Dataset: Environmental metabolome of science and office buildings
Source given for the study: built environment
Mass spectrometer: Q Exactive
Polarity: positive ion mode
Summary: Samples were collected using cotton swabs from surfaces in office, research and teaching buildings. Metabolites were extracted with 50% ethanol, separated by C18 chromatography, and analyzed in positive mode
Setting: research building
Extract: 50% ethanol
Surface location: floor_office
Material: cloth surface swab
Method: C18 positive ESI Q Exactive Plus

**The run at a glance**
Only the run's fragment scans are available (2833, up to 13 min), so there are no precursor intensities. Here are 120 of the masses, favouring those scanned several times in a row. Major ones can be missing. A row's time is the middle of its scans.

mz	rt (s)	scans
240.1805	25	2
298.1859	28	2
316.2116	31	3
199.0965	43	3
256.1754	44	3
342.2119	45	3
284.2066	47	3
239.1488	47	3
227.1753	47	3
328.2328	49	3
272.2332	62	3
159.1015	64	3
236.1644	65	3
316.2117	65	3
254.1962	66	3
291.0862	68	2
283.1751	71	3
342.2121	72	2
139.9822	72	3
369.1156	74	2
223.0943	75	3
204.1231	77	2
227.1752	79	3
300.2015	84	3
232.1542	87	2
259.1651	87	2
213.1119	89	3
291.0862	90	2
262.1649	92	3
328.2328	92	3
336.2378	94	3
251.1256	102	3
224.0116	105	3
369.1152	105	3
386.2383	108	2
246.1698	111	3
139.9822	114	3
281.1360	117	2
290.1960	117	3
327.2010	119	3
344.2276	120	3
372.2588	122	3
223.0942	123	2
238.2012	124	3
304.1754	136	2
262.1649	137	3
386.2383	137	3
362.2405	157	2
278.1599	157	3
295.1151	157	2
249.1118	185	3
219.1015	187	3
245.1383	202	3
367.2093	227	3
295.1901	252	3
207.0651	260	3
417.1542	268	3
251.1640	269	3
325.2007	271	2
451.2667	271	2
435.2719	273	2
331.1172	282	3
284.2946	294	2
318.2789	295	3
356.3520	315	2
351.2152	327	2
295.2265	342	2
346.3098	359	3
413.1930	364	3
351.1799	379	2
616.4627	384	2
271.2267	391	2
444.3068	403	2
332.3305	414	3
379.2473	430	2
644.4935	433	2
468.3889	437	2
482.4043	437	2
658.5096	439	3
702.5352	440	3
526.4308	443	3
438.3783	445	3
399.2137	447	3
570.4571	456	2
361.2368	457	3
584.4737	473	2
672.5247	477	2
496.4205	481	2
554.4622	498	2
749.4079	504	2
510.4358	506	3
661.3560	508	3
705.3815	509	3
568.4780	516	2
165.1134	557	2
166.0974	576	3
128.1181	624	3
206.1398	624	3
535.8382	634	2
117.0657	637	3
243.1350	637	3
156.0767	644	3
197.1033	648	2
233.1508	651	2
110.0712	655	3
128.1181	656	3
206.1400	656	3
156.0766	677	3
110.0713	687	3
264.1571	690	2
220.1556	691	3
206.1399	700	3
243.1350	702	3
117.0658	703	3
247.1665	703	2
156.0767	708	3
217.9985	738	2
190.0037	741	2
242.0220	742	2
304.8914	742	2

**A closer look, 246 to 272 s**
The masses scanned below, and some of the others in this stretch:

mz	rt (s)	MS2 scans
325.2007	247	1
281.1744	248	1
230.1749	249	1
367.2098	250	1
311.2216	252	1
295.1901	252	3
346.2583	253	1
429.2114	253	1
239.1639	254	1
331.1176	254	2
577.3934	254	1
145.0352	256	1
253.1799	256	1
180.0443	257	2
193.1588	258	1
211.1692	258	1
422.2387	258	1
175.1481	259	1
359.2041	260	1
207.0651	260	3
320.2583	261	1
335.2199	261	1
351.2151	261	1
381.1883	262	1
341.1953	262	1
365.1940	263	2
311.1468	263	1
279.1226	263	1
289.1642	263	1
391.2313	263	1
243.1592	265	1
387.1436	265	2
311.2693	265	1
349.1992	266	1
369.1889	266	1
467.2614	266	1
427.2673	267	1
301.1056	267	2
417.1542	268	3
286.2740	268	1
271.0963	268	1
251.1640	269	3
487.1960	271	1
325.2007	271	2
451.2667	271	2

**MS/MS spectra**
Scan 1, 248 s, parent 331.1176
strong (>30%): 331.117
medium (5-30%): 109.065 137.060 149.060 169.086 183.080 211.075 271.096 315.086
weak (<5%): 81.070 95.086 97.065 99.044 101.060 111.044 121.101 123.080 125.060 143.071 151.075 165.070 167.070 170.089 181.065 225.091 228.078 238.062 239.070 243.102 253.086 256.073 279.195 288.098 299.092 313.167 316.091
Best ion formula, uncertain: C18H19O6+. Estimated probability 0.83.
Candidates for C18H18O6 [M+H]+, with the chance of each:
- COc1c2c(c(C=O)c3c(COC(C)=O)coc13)C(C)C(O)C=C2, p=14%
- something else, p=86%
Fragment ions:
- 81.070: C6H9+
- 95.086: C7H11+
- 97.065: C6H9O+
- 99.044: C5H7O2+
- 101.060: C5H9O2+
- 109.065: C7H9O+
- 111.044: C6H7O2+
- 121.101: C9H13+
- 123.080: C8H11O+
- 125.060: C7H9O2+
- 137.060: C8H9O2+ (loss of C10H10O4)
- 143.071: C7H11O3+ (loss of C11H8O3)
- 149.060: C9H9O2+ (loss of C9H10O4)
- 151.075: C9H11O2+ (loss of C9H8O4)
- 165.070: C13H9+ (loss of C5H10O6)
- 167.070: C9H11O3+ (loss of C9H8O3)
- 169.086: C9H13O3+ (loss of C9H6O3)
- 181.065: C13H9O+ (loss of C5H10O5)
- 183.080: C13H11O+ (loss of C5H8O5)
- 211.075: C14H11O2+ (loss of C4H8O4)
- 225.091: C15H13O2+ (loss of C3H6O4)
- 228.078: C14H12O3+•
- 238.062: C15H10O3+•
- 239.070: C15H11O3+ (loss of C3H8O3)
- 243.102: C15H15O3+ (loss of C3H4O3)
- 253.086: C16H13O3+ (loss of C2H6O3)
- 256.073: C15H12O4+•
- 271.096: C16H15O4+ (loss of C2H4O2)
- 299.092: C17H15O5+ (loss of CH4O)
- 315.086: C17H15O6+ (loss of CH4)
- 331.117: C18H19O6+ precursor

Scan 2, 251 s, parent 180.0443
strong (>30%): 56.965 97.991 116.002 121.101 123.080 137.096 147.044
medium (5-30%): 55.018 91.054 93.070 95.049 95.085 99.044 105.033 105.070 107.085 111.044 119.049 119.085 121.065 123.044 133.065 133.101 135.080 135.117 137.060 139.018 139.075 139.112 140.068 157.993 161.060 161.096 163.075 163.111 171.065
Low-mass fragments fit 105.070 C8H9+, 55.018 C3H3O+.

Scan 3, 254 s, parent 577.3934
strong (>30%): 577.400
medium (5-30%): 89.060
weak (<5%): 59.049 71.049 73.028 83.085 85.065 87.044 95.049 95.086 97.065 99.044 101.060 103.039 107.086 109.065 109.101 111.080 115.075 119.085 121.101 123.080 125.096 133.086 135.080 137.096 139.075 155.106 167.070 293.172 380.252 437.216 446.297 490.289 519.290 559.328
Formula candidates: C30H57O10+ 0.52. Top candidate: [M+H]+ of C30H56O10. Assuming C30H57O10+: fragment formulas: 167.070 C9H11O3+, 155.106 C9H15O2+, 139.075 C8H11O2+, 137.096 C9H13O+, 135.080 C9H11O+, 133.086 C6H13O3+, 125.096 C8H13O+, 123.080 C8H11O+, 121.101 C9H13+, 119.085 C9H11+, 115.075 C6H11O2+, 111.080 C7H11O+, 109.101 C8H13+, 109.065 C7H9O+, 107.086 C8H11+, 103.039 C4H7O3+, 101.060 C5H9O2+, 99.044 C5H7O2+, 97.065 C6H9O+, 95.086 C7H11+, 95.049 C6H7O+, 89.060 C4H9O2+, 87.044 C4H7O2+, 85.065 C5H9O+, 83.085 C6H11+, 73.028 C3H5O2+, 71.049 C4H7O+, 59.049 C3H7O+.

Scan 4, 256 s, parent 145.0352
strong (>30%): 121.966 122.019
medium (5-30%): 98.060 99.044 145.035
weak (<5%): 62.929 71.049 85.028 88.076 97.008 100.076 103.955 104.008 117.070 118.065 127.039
Low-mass fragments fit 99.044 C5H7O2+.

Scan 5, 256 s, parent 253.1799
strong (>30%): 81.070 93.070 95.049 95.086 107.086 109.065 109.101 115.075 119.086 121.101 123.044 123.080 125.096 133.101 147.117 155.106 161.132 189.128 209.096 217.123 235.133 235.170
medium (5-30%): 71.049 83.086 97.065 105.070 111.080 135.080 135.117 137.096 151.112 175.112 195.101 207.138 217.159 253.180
C15H25O3+; most likely C15H24O3 as [M+H]+. No structure assigned. Estimated probability 0.85.
Fragment ions:
- 71.049: C4H7O+ (loss of C11H18O2)
- 81.070: C6H9+ (loss of C9H16O3)
- 83.086: C6H11+ (loss of C9H14O3)
- 93.070: C7H9+ (loss of C8H16O3)
- 95.049: C6H7O+ (loss of C9H18O2)
- 95.086: C7H11+ (loss of C8H14O3)
- 97.065: C6H9O+ (loss of C9H16O2)
- 105.070: C8H9+ (loss of C7H16O3)
- 107.086: C8H11+ (loss of C7H14O3)
- 109.065: C7H9O+ (loss of C8H16O2)
- 109.101: C8H13+ (loss of C7H12O3)
- 111.080: C7H11O+ (loss of C8H14O2)
- 115.075: C6H11O2+ (loss of C9H14O)
- 119.086: C9H11+ (loss of C6H14O3)
- 121.101: C9H13+ (loss of C6H12O3)
- 123.044: C7H7O2+ (loss of C8H18O)
- 123.080: C8H11O+ (loss of C7H14O2)
- 125.096: C8H13O+ (loss of C7H12O2)
- 133.101: C10H13+ (loss of C5H12O3)
- 135.080: C9H11O+ (loss of C6H14O2)
- 135.117: C10H15+ (loss of C5H10O3)
- 137.096: C9H13O+ (loss of C6H12O2)
- 147.117: C11H15+ (loss of C4H10O3)
- 151.112: C10H15O+ (loss of C5H10O2)
- 155.106: C9H15O2+ (loss of C6H10O)
- 161.132: C12H17+ (loss of C3H8O3)
- 175.112: C12H15O+
- 189.128: C13H17O+
- 195.101: C11H15O3+ (loss of C4H10)
- 207.138: C13H19O2+ (loss of C2H6O)
- 217.159: C15H21O+ (loss of 2 H2O)
- 235.170: C15H23O2+ (loss of H2O)
- 253.180: C15H25O3+ precursor

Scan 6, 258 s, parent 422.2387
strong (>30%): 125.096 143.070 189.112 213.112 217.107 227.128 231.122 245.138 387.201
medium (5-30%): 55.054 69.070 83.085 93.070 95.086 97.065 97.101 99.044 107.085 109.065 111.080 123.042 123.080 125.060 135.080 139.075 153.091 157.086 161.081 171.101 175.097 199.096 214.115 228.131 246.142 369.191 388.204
Best ion formula, uncertain: C19H36NO9+.
Fragment ions:
- 55.054: C4H7+
- 69.070: C5H9+
- 83.085: C6H11+
- 93.070: C7H9+
- 95.086: C7H11+
- 97.065: C6H9O+
- 97.101: C7H13+
- 99.044: C5H7O2+
- 107.085: C8H11+
- 109.065: C7H9O+
- 111.080: C7H11O+
- 123.080: C8H11O+
- 125.060: C7H9O2+
- 125.096: C8H13O+
- 135.080: C9H11O+
- 139.075: C8H11O2+
- 143.070: C7H11O3+
- 153.091: C9H13O2+
- 157.086: C8H13O3+
- 161.081: C7H13O4+
- 171.101: C9H15O3+
- 175.097: C8H15O4+
- 189.112: C9H17O4+
- 199.096: C10H15O4+
- 213.112: C11H17O4+
- 217.107: C10H17O5+
- 227.128: C12H19O4+ (loss of C7H17NO5)
- 231.122: C11H19O5+ (loss of C8H17NO4)
- 245.138: C12H21O5+ (loss of C7H15NO4)
- 369.191: C19H29O7+ (loss of 2 H2O + NH3)
- 387.201: C19H31O8+ (loss of H2O + NH3)

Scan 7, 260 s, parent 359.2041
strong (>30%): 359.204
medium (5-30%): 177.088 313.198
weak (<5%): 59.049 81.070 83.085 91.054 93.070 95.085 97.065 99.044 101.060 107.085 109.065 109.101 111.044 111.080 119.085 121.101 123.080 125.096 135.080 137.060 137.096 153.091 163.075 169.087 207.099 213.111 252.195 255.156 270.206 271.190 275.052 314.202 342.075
Precursor loses CH2O2 to 313.198. Low-mass fragments fit 137.096 C9H13O+, 135.080 C9H11O+, 125.096 C8H13O+, 123.080 C8H11O+, 121.101 C9H13+, 119.085 C9H11+, 111.080 C7H11O+, 111.044 C6H7O2+, 109.101 C8H13+, 109.065 C7H9O+, 107.085 C8H11+, 101.060 C5H9O2+, 99.044 C5H7O2+, 97.065 C6H9O+, 95.085 C7H11+, 93.070 C7H9+, 91.054 C7H7+, 83.085 C6H11+, 81.070 C6H9+, 59.049 C3H7O+.

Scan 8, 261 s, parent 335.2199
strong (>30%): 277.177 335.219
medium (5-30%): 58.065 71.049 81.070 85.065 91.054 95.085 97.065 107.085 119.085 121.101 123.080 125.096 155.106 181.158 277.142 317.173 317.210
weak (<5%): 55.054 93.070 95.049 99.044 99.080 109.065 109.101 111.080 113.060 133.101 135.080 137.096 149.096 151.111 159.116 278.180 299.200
Best ion formula, uncertain: C18H32NaO4+. This spectrum alone may not be enough to confirm it. Estimated probability 0.55.
Fragment ions:
- 55.054: C4H7+
- 71.049: C4H7O+
- 81.070: C6H9+
- 85.065: C5H9O+
- 91.054: C7H7+
- 93.070: C7H9+
- 95.049: C6H7O+
- 95.085: C7H11+
- 97.065: C6H9O+
- 99.044: C5H7O2+
- 99.080: C6H11O+
- 107.085: C8H11+
- 109.065: C7H9O+
- 109.101: C8H13+
- 111.080: C7H11O+
- 113.060: C6H9O2+
- 119.085: C9H11+
- 121.101: C9H13+
- 123.080: C8H11O+
- 125.096: C8H13O+
- 133.101: C10H13+
- 135.080: C9H11O+
- 137.096: C9H13O+ (loss of C9H19NaO3)
- 149.096: C10H13O+
- 151.111: C10H15O+ (loss of C8H17NaO3)
- 155.106: C9H15O2+ (loss of C9H17NaO2)
- 159.116: C12H15+
- 181.158: C12H21O+ (loss of C6H11NaO3)
- 277.177: C15H26NaO3+ (loss of C3H6O)
- 335.219: C18H32NaO4+ precursor

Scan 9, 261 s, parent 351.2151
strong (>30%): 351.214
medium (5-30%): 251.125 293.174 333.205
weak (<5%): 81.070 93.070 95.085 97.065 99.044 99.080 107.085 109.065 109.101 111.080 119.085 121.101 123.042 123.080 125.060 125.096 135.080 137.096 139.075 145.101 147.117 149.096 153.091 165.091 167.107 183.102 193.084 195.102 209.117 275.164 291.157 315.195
Precursor loses H2O to 333.205, 2 H2O to 315.195. Low-mass fragments fit 149.096 C10H13O+, 147.117 C11H15+, 145.101 C11H13+, 137.096 C9H13O+, 135.080 C9H11O+, 125.096 C8H13O+, 125.060 C7H9O2+, 123.080 C8H11O+, 121.101 C9H13+, 119.085 C9H11+, 111.080 C7H11O+, 109.101 C8H13+, 109.065 C7H9O+, 107.085 C8H11+, 99.080 C6H11O+, 99.044 C5H7O2+, 97.065 C6H9O+, 95.085 C7H11+, 93.070 C7H9+, 81.070 C6H9+.

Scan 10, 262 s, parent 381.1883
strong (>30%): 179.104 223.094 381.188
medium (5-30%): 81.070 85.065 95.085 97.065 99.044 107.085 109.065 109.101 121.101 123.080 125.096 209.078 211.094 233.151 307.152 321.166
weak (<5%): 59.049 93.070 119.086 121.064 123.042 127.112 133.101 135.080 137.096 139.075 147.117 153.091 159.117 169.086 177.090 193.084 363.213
Best ion formula, uncertain: C18H30NaO7+. This ion alone may not settle the call. Estimated probability 0.77.
Fragment ions:
- 59.049: C3H7O+
- 81.070: C6H9+
- 85.065: C5H9O+
- 93.070: C7H9+
- 95.085: C7H11+
- 97.065: C6H9O+
- 99.044: C5H7O2+
- 107.085: C8H11+
- 109.065: C7H9O+
- 109.101: C8H13+
- 119.086: C9H11+
- 121.101: C9H13+
- 123.042: C5H8NaO2+
- 123.080: C8H11O+
- 125.096: C8H13O+
- 127.112: C8H15O+
- 133.101: C10H13+
- 135.080: C9H11O+
- 137.096: C9H13O+
- 139.075: C8H11O2+
- 147.117: C11H15+
- 153.091: C9H13O2+
- 159.117: C12H15+
- 169.086: C9H13O3+
- 179.104: C9H16NaO2+
- 193.084: C9H14NaO3+ (loss of C9H16O4)
- 209.078: C9H14NaO4+ (loss of C9H16O3)
- 211.094: C9H16NaO4+ (loss of C9H14O3)
- 223.094: C10H16NaO4+ (loss of C8H14O3)
- 233.151: C13H22NaO2+ (loss of C5H8O5)
- 307.152: C15H24NaO5+ (loss of C3H6O2)
- 321.166: C16H26NaO5+ (loss of C2H4O2)
- 381.188: C18H30NaO7+ precursor

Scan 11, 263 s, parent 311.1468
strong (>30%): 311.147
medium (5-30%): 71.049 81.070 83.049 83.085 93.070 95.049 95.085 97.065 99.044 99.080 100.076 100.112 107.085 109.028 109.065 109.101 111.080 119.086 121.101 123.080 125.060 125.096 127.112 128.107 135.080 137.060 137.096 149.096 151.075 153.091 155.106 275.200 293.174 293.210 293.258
The ion is C14H24NaO6+. This ion alone may not settle the call. Estimated probability 0.97.
Fragment ions:
- 71.049: C4H7O+
- 81.070: C6H9+
- 83.049: C5H7O+
- 83.085: C6H11+
- 93.070: C7H9+
- 95.049: C6H7O+
- 95.085: C7H11+
- 97.065: C6H9O+
- 99.044: C5H7O2+
- 99.080: C6H11O+
- 107.085: C8H11+
- 109.028: C6H5O2+
- 109.065: C7H9O+
- 109.101: C8H13+
- 111.080: C7H11O+
- 119.086: C9H11+
- 121.101: C9H13+ (loss of C5H11NaO6)
- 123.080: C8H11O+ (loss of C6H13NaO5)
- 125.060: C7H9O2+ (loss of C7H15NaO4)
- 125.096: C8H13O+ (loss of C6H11NaO5)
- 127.112: C8H15O+ (loss of C6H9NaO5)
- 135.080: C9H11O+
- 137.060: C8H9O2+
- 137.096: C9H13O+ (loss of C5H11NaO5)
- 149.096: C10H13O+
- 151.075: C9H11O2+
- 153.091: C9H13O2+ (loss of C5H11NaO4)
- 155.106: C9H15O2+ (loss of C5H9NaO4)
- 311.147: C14H24NaO6+ precursor

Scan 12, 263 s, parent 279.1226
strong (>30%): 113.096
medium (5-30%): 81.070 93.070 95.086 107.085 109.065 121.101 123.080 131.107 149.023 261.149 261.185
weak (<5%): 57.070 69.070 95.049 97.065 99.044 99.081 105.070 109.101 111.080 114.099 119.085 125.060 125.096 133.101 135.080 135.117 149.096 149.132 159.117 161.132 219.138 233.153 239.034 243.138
[M+H]+ of C15H18O5; best candidate, uncertain: 2-(6-oxoheptoxycarbonyl)benzoic acid, CC(=O)CCCCCOC(=O)c1ccccc1C(=O)O. Estimated probability 0.65. Class: Benzene and substituted derivatives.
Candidates for C15H18O5 [M+H]+, with the chance of each:
- 2-(6-oxoheptoxycarbonyl)benzoic acid, CC(=O)CCCCCOC(=O)c1ccccc1C(=O)O, p=65%
- something else, p=35%
Fragment ions:
- 81.070: C6H9+ (loss of C9H10O5)
- 93.070: C7H9+ (loss of C8H10O5)
- 95.086: C7H11+ (loss of C8H8O5)
- 107.085: C8H11+ (loss of C7H8O5)
- 109.065: C7H9O+ (loss of C8H10O4)
- 109.101: C8H13+ (loss of C7H6O5)
- 113.096: C7H13O+ (loss of C8H6O4)
- 119.085: C9H11+ (loss of C6H8O5)
- 121.101: C9H13+ (loss of C6H6O5)
- 123.080: C8H11O+ (loss of C7H8O4)
- 131.107: C7H15O2+ (loss of C8H4O3)
- 133.101: C10H13+ (loss of C5H6O5)
- 135.080: C9H11O+ (loss of C6H8O4)
- 149.023: C8H5O3+ (loss of C7H14O2)
- 159.117: C12H15+ (loss of C3H4O5)

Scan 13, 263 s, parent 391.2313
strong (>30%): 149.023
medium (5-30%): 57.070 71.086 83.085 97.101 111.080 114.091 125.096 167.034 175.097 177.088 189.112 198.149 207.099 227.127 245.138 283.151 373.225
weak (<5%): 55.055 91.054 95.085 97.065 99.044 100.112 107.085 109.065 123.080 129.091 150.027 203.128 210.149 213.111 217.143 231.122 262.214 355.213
Best ion formula, uncertain: C19H35O8+.
Fragment ions:
- 57.070: C4H9+
- 71.086: C5H11+
- 83.085: C6H11+
- 91.054: C7H7+
- 97.101: C7H13+
- 111.080: C7H11O+
- 125.096: C8H13O+
- 129.091: C7H13O2+
- 149.023: C8H5O3+
- 167.034: C8H7O4+
- 175.097: C8H15O4+
- 189.112: C9H17O4+
- 203.128: C10H19O4+ (loss of C9H16O4)
- 227.127: C12H19O4+ (loss of C7H16O4)
- 231.122: C11H19O5+ (loss of C8H16O3)
- 245.138: C12H21O5+ (loss of C7H14O3)

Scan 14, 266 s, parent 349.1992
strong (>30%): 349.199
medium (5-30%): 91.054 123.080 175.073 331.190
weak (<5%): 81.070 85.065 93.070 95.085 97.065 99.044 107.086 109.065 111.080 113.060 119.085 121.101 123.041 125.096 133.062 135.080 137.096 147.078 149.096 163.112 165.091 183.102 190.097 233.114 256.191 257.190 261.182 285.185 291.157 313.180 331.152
Best ion formula, uncertain: C20H29O5+. A better scan would help confirm this. Estimated probability 0.69.
Fragment ions:
- 81.070: C6H9+
- 85.065: C5H9O+
- 91.054: C7H7+
- 93.070: C7H9+
- 95.085: C7H11+
- 97.065: C6H9O+
- 99.044: C5H7O2+
- 107.086: C8H11+
- 109.065: C7H9O+
- 111.080: C7H11O+
- 113.060: C6H9O2+
- 119.085: C9H11+
- 121.101: C9H13+
- 123.080: C8H11O+
- 125.096: C8H13O+
- 135.080: C9H11O+
- 137.096: C9H13O+
- 149.096: C10H13O+
- 163.112: C11H15O+ (loss of C9H14O4)
- 165.091: C10H13O2+ (loss of C10H16O3)
- 183.102: C10H15O3+ (loss of C10H14O2)
- 257.190: C18H25O+ (loss of C2H4O4)
- 285.185: C19H25O2+ (loss of CH2O2 + H2O)
- 313.180: C20H25O3+ (loss of 2 H2O)
- 331.190: C20H27O4+ (loss of H2O)
- 349.199: C20H29O5+ precursor

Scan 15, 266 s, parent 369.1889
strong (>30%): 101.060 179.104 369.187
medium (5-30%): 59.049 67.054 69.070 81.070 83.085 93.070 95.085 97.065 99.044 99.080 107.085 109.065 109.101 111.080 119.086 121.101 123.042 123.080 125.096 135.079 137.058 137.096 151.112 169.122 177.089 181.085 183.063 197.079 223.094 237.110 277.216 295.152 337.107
C17H30NaO7+; most likely C17H30O7 as [M+Na]+. No structure assigned. Estimated probability 0.84.
Fragment ions:
- 59.049: C3H7O+
- 67.054: C5H7+
- 69.070: C5H9+
- 81.070: C6H9+
- 83.085: C6H11+
- 93.070: C7H9+
- 95.085: C7H11+
- 97.065: C6H9O+
- 99.044: C5H7O2+
- 99.080: C6H11O+
- 101.060: C5H9O2+
- 107.085: C8H11+
- 109.065: C7H9O+
- 109.101: C8H13+
- 111.080: C7H11O+
- 119.086: C9H11+
- 121.101: C9H13+
- 123.042: C5H8NaO2+
- 123.080: C8H11O+
- 125.096: C8H13O+
- 137.096: C9H13O+
- 151.112: C10H15O+
- 169.122: C10H17O2+
- 177.089: C9H14NaO2+ (loss of C8H16O5)
- 179.104: C9H16NaO2+ (loss of C8H14O5)
- 181.085: C10H13O3+
- 183.063: C7H12NaO4+ (loss of C10H18O3)
- 197.079: C8H14NaO4+ (loss of C9H16O3)
- 223.094: C10H16NaO4+ (loss of C7H14O3)
- 237.110: C11H18NaO4+ (loss of C6H12O3)
- 295.152: C14H24NaO5+ (loss of C3H6O2)
- 369.187: C17H30NaO7+ precursor

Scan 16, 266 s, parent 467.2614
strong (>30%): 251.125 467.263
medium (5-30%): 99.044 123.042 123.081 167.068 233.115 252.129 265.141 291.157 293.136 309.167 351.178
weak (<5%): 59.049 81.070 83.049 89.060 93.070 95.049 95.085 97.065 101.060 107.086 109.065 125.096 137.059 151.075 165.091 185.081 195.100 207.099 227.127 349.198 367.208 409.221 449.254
Best ion formula, uncertain: C23H40NaO8+. A better scan would help confirm this. Estimated probability 0.74.
Fragment ions:
- 97.065: C6H9O+
- 99.044: C5H7O2+
- 101.060: C5H9O2+
- 107.086: C8H11+
- 123.042: C5H8NaO2+
- 123.081: C8H11O+
- 125.096: C8H13O+
- 167.068: C7H12NaO3+
- 207.099: C10H16NaO3+
- 233.115: C12H18NaO3+
- 251.125: C12H20NaO4+
- 265.141: C13H22NaO4+
- 291.157: C15H24NaO4+ (loss of C8H16O4)
- 293.136: C14H22NaO5+ (loss of C9H18O3)
- 309.167: C15H26NaO5+ (loss of C8H14O3)
- 351.178: C17H28NaO6+ (loss of C6H12O2)
- 467.263: C23H40NaO8+ precursor

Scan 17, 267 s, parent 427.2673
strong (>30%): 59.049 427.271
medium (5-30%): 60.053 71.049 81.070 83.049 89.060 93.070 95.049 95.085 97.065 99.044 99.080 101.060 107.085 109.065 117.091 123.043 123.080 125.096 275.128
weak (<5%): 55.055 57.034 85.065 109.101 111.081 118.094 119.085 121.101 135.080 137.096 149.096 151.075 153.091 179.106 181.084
Formula candidates: C23H39O7+ 0.13. Low-mass fragments fit 125.096 C8H13O+, 123.080 C8H11O+, 117.091 C6H13O2+, 109.065 C7H9O+, 107.085 C8H11+, 101.060 C5H9O2+, 99.080 C6H11O+, 99.044 C5H7O2+, 97.065 C6H9O+, 95.085 C7H11+, 95.049 C6H7O+, 93.070 C7H9+, 89.060 C4H9O2+, 83.049 C5H7O+, 81.070 C6H9+, 71.049 C4H7O+, 59.049 C3H7O+.

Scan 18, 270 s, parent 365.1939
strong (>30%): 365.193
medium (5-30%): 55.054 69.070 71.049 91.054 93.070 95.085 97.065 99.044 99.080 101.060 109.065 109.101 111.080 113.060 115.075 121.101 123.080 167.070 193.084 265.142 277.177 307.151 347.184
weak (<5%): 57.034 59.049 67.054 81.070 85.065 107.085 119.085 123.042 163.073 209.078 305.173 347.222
Best ion formula, uncertain: C18H30NaO6+. A better scan would help confirm this. Estimated probability 0.67.
Fragment ions:
- 55.054: C4H7+
- 57.034: C3H5O+
- 59.049: C3H7O+
- 67.054: C5H7+
- 69.070: C5H9+
- 71.049: C4H7O+
- 81.070: C6H9+
- 85.065: C5H9O+
- 91.054: C7H7+
- 93.070: C7H9+
- 95.085: C7H11+
- 97.065: C6H9O+
- 99.044: C5H7O2+
- 99.080: C6H11O+
- 101.060: C5H9O2+
- 107.085: C8H11+
- 109.065: C7H9O+
- 109.101: C8H13+
- 111.080: C7H11O+
- 113.060: C6H9O2+
- 115.075: C6H11O2+
- 119.085: C9H11+
- 121.101: C9H13+
- 123.042: C5H8NaO2+
- 123.080: C8H11O+
- 163.073: C8H12NaO2+
- 167.070: C9H11O3+ (loss of C9H19NaO3)
- 193.084: C9H14NaO3+ (loss of C9H16O3)
- 209.078: C9H14NaO4+ (loss of C9H16O2)
- 265.142: C13H22NaO4+ (loss of C5H8O2)
- 277.177: C15H26NaO3+ (loss of C3H4O3)
- 305.173: C16H26NaO4+ (loss of C2H4O2)
- 307.151: C15H24NaO5+ (loss of C3H6O)
- 347.184: C18H28NaO5+ (loss of H2O)
- 365.193: C18H30NaO6+ precursor

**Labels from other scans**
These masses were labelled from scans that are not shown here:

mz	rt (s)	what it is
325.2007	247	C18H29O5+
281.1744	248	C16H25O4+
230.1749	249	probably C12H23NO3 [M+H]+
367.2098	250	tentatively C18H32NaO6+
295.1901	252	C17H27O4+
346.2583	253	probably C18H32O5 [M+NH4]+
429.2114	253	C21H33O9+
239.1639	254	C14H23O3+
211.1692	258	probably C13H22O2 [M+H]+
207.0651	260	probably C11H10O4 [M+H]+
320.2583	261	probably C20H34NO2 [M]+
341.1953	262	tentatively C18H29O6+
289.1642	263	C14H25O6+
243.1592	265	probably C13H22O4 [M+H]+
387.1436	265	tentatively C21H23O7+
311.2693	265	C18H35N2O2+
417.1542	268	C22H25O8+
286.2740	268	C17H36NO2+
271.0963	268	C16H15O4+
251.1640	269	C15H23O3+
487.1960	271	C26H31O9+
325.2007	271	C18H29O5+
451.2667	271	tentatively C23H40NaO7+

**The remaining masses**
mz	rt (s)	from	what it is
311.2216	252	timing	probably [M+H-H2O]+ of the molecule that gives 346.2583 (C18H32O5)
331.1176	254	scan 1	tentatively C18H19O6+
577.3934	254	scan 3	no label
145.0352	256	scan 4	no label
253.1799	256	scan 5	probably C15H24O3 [M+H]+
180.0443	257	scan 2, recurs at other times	no label (perhaps background, or a peak's tail)
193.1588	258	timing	probably [M+H-H2O]+ of the molecule that gives 211.1692 (C13H22O2)
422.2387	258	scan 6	tentatively C19H36NO9+
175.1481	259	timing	probably [M+H-2H2O]+ of the molecule that gives 211.1692 (C13H22O2)
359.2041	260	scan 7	no label
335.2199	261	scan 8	tentatively C18H32NaO4+
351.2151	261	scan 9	no label
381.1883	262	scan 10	tentatively C18H30NaO7+
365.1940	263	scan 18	tentatively C18H30NaO6+
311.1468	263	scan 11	probably C14H24NaO6+
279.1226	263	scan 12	tentatively 2-(6-oxoheptoxycarbonyl)benzoic acid, C15H18O5 [M+H]+
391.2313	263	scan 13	tentatively C19H35O8+
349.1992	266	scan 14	tentatively C20H29O5+
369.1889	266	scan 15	probably C17H30O7 [M+Na]+
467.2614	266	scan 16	tentatively C23H40NaO8+
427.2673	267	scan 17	no label
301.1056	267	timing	probably [M+Na]+ of the molecule that gives 279.1226 (tentatively 2-(6-oxoheptoxycarbonyl)benzoic acid)

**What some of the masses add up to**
- At 253 s, 2 masses probably come from one molecule, C18H32O5: 346.2583 [M+NH4]+ and 311.2216 [M+H-H2O]+.
- At 258 s, 3 masses probably come from one molecule, C13H22O2: 211.1692 [M+H]+, 193.1588 [M+H-H2O]+ and 175.1481 [M+H-2H2O]+.
- At 263 s, 2 masses probably come from one molecule, tentatively 2-(6-oxoheptoxycarbonyl)benzoic acid (C15H18O5): 279.1226 [M+H]+ and 301.1056 [M+Na]+.